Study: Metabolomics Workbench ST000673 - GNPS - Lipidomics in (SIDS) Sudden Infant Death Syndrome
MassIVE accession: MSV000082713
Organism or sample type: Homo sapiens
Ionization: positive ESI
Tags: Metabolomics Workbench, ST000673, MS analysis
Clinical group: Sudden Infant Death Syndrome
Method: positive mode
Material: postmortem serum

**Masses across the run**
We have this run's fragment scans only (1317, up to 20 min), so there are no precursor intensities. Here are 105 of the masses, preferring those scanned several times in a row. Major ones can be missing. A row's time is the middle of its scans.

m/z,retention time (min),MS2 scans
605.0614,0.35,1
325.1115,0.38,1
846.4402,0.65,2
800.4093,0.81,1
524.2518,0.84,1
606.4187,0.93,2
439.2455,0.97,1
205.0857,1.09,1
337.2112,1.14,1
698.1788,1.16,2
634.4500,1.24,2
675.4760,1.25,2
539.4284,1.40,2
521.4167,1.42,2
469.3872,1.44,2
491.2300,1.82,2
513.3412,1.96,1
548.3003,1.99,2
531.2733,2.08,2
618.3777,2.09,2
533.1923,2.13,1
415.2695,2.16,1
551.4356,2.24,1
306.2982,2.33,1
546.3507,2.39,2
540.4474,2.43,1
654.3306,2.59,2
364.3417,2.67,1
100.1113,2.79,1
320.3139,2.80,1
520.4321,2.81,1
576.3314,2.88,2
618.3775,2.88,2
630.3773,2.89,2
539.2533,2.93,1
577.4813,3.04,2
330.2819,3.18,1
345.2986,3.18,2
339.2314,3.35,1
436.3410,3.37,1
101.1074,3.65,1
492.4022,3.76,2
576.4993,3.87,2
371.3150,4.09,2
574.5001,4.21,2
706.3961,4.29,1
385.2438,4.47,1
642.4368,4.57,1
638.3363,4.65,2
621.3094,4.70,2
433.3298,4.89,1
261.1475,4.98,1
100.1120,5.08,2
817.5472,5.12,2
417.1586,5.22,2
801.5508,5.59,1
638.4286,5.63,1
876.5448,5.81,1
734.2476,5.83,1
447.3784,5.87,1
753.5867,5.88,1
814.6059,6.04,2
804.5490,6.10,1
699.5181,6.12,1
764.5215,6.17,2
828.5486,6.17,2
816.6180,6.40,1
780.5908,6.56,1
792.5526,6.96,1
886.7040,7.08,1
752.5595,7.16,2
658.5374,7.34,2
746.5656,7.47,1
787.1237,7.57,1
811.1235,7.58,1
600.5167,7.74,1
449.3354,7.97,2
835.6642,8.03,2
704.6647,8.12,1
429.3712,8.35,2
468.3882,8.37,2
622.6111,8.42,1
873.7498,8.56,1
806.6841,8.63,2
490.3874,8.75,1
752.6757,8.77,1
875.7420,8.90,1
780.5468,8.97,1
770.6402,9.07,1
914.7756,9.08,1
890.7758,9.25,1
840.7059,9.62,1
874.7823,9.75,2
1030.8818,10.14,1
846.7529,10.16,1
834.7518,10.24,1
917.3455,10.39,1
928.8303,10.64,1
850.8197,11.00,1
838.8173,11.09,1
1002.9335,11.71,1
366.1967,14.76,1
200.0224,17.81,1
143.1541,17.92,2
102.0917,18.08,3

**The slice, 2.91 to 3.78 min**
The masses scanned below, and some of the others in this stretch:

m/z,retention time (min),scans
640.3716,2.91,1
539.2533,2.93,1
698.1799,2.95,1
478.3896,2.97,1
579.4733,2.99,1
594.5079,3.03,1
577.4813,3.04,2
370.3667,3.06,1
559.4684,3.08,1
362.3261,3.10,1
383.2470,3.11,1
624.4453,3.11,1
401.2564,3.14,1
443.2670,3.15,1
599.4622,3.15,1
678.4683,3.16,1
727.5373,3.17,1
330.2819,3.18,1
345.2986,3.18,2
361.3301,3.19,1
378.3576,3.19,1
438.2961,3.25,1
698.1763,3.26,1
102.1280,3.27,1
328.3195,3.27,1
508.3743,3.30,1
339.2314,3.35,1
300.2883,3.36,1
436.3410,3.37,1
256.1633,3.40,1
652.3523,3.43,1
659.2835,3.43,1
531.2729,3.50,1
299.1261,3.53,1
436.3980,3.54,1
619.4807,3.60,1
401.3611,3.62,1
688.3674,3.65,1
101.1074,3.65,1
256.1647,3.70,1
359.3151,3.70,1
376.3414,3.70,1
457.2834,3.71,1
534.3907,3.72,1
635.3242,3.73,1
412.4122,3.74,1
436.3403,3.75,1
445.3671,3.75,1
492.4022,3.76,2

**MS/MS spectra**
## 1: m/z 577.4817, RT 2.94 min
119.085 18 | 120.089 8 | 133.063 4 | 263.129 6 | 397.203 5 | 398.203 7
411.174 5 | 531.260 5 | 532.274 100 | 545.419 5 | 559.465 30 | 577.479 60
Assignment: Ion formula probably C36H65O5+. The call may need more than this one scan.

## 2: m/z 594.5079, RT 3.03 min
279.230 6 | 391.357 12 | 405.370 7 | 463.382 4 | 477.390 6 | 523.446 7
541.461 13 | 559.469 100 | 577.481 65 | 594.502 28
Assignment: Ion C36H68NO5+, likely [M+NH4]+ of C36H64O5; structure open. Confidence 0.88.
Fragment ions: 279.230 C18H31O2+; 391.357 C26H47O2+; 405.370 C27H49O2+; 541.461 C36H61O3+; 559.469 C36H63O4+; 577.481 C36H65O5+; 594.502 precursor

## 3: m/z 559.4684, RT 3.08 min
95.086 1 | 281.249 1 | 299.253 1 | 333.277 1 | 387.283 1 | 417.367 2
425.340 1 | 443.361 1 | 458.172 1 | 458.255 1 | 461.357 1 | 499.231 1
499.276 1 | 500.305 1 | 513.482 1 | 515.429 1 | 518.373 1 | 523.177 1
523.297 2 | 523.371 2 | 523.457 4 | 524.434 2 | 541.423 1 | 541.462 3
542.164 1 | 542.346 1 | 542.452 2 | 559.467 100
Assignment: Losses from the precursor: H2O + NH3 to 524.434. Fragments with one fitting formula: 95.086 C7H11+.

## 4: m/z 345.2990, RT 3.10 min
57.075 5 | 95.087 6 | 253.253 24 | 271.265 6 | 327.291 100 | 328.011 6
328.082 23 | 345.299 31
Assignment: Ion C20H41O4+, likely [M+H]+ of C20H40O4; structure open. This scan alone may not settle the call. Confidence 0.85.
Fragment ions: 253.253 C17H33O+; 327.291 C20H39O3+; 345.299 precursor

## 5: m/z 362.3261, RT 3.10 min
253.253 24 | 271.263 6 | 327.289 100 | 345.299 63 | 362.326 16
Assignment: Likely the lipid MG 17:0 (C20H40O4, [M+NH4]+). Confidence 0.83.
Fragment ions: 253.253 C17H33O+; 271.263 C17H35O2+; 327.289 C20H39O3+; 345.299 C20H41O4+; 362.326 precursor

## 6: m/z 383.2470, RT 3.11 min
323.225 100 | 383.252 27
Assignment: Ranked ion formulas (unconfirmed): C19H35N4O2S+, score 0.12.

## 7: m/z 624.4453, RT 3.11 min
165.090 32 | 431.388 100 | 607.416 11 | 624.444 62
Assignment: Ion C35H62NO8+, likely [M+NH4]+ of C35H58O8; structure open. Confidence 1.00. Likely class: Prenol lipids.
Fragment ions: 165.090 C10H13O2+; 431.388 C29H51O2+; 624.444 precursor
Structure candidates for C35H58O8 [M+NH4]+, most likely first: Cc1c(C)c2c(c(C)c1OC1OC(C(=O)O)C(O)C(O)C1O)CCC(C)(CCCC(C)CCCC(C)CCCC(C)C)O2 (in silico): 23%; not listed: 77%

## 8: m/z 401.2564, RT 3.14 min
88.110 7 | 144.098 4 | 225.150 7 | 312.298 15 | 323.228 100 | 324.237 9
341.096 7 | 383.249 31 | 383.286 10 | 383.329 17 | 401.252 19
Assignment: Ranked ion formulas (unconfirmed): C19H37N4O3S+, score 0.09.

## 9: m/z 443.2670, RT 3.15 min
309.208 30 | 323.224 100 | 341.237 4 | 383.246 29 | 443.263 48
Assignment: Ranked ion formulas (unconfirmed): C21H39N4O4S+, score 0.13. Losses from the precursor: C2H4O2 to 383.246.

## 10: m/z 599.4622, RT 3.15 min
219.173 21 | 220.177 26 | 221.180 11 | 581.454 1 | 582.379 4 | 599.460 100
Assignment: Ion formula probably C36H64NaO5+. Another ion of the same compound would help confirm this.

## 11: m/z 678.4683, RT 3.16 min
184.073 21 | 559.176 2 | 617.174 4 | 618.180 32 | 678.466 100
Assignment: Ion formula probably C35H69NO9P+.

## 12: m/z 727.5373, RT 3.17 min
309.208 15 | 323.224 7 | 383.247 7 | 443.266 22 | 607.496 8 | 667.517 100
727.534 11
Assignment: Ranked ion formulas (unconfirmed): C40H76N2O7P+, score 0.28. Losses from the precursor: C2H4O2 to 667.517.

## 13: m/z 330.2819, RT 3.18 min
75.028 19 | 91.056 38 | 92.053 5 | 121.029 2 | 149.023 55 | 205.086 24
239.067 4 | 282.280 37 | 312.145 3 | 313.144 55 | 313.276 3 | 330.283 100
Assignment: Ion C19H40NOS+, likely [M+H]+ of C19H39NOS; structure open.

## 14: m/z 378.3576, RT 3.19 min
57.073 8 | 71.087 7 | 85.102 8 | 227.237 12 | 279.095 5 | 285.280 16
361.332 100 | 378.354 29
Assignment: Ion C21H48NO4+, likely [M+NH4]+ of C21H44O4; structure open. Confidence 0.87.
Fragment ions: 85.102 C6H13+; 285.280 C18H37O2+; 361.332 C21H45O4+; 378.354 precursor
Structure candidates for C21H44O4 [M+NH4]+, most likely first: 1-[1-(1-dodecoxypropan-2-yloxy)propan-2-yloxy]propan-2-ol, CCCCCCCCCCCCOCC(C)OCC(C)OCC(C)O: 21%; 2-[2-(2-pentadecoxyethoxy)ethoxy]ethanol, CCCCCCCCCCCCCCCOCCOCCOCCO: 9%; CCCCCCCCCCCCOCCCOCCCOCCCO (in silico): 5%; not listed: 65%

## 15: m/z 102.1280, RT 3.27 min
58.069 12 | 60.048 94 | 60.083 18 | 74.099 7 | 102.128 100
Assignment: Ion formula probably C6H16N+.

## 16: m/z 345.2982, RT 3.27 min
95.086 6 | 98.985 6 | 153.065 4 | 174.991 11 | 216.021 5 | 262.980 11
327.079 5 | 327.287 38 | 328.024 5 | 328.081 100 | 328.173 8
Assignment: Ion formula C20H41O4+; adduct and structure open. Some main peaks are unassigned, so the spectrum may be mixed.

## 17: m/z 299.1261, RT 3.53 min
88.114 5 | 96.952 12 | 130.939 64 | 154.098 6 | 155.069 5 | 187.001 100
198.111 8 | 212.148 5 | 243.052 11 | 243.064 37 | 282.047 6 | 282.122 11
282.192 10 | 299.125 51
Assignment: Ion C12H28O2PS2+, likely [M+H]+ of C12H27O2PS2; structure open. Confidence 0.91.
Fragment ions: 130.939 H4O2PS2+; 187.001 C4H12O2PS2+; 243.064 C8H20O2PS2+; 299.125 precursor
Structure candidates for C12H27O2PS2 [M+H]+, most likely first: 1-bis(butylsulfanyl)phosphoryloxybutane, CCCCOP(=O)(SCCCC)SCCCC: 8%; CC(C)COP(=O)(SCC(C)C)SCC(C)C: 8%; 2-bis(butan-2-ylsulfanyl)phosphoryloxybutane, CCC(C)OP(=O)(SC(C)CC)SC(C)CC: 3%; not listed: 81%

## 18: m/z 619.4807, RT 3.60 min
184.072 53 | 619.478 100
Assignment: Lipid SM 28:1;O2 (C33H67N2O6P, [M+H]+); chains and positions are not fixed. Confidence 1.00.
Fragment ions: 184.072 C5H15NO4P+; 619.478 precursor

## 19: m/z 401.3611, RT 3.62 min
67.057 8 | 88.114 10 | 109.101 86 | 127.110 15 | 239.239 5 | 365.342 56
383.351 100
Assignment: Ion C24H49O4+, likely [M+H]+ of C24H48O4; structure open. Confidence 1.00.
Fragment ions: 109.101 C8H13+; 365.342 C24H45O2+; 383.351 C24H47O3+

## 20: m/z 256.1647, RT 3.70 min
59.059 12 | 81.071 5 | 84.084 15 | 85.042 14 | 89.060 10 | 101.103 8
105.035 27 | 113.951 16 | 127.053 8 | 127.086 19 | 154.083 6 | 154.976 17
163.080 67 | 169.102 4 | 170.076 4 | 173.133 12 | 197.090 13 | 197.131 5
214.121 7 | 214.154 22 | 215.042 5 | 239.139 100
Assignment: Ion formula probably C12H22N3O3+. The call may need more than this one scan.

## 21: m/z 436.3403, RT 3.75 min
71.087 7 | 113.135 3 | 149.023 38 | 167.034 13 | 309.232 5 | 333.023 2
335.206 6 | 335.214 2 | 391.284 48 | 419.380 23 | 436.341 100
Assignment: Ion formula probably C26H46NO4+. The call may need more than this one scan. Confidence 0.66.
Fragment ions: 149.023 C8H5O3+; 167.034 C8H7O4+; 391.284 C24H39O4+; 436.341 precursor

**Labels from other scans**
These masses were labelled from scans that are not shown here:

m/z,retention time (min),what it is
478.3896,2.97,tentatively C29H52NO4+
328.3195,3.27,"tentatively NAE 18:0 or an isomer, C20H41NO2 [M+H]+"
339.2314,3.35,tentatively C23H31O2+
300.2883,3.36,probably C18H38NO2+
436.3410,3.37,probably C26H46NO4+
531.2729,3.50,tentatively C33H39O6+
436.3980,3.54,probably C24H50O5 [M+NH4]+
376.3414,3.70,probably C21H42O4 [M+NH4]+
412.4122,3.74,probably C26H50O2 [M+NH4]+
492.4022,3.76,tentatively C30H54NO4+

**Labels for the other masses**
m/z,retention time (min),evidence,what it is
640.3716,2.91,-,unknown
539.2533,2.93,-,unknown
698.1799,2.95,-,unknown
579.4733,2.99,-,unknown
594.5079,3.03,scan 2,probably C36H64O5 [M+NH4]+
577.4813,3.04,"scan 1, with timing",probably [M+H]+ of the molecule that gives 594.5079 (C36H64O5)
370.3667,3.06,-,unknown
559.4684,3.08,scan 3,unknown
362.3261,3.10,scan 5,"likely MG 17:0, C20H40O4 [M+NH4]+"
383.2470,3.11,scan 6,unknown
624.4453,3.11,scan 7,probably C35H58O8 [M+NH4]+
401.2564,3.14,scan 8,unknown
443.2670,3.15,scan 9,unknown
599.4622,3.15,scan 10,tentatively C36H64NaO5+
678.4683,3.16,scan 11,tentatively C35H69NO9P+
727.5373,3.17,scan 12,unknown
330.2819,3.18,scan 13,probably C19H39NOS [M+H]+
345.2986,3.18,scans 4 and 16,probably C20H40O4 [M+H]+
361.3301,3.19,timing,probably [M+H]+ of the molecule that gives 378.3576 (C21H44O4)
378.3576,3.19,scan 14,probably C21H44O4 [M+NH4]+
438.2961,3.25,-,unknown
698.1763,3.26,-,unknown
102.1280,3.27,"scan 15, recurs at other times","tentatively C6H16N+ (perhaps background, or a peak's tail)"
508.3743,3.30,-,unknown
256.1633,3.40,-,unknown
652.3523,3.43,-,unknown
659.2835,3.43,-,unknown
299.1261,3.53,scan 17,probably C12H27O2PS2 [M+H]+
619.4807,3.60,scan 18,"SM 28:1;O2, C33H67N2O6P [M+H]+"
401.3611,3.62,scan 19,probably C24H48O4 [M+H]+
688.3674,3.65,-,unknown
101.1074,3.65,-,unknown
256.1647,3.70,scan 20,tentatively C12H22N3O3+
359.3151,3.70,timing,probably [M+H]+ of the molecule that gives 376.3414 (C21H42O4)
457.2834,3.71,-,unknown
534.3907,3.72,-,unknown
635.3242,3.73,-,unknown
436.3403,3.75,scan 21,tentatively C26H46NO4+
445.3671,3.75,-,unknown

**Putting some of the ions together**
- At 3.03 min, 2 masses probably come from one molecule, C36H64O5: 594.5079 [M+NH4]+ and 577.4813 [M+H]+.
- At 3.19 min, 2 masses probably come from one molecule, C21H44O4: 378.3576 [M+NH4]+ and 361.3301 [M+H]+.
- At 3.70 min, 2 masses probably come from one molecule, C21H42O4: 376.3414 [M+NH4]+ and 359.3151 [M+H]+.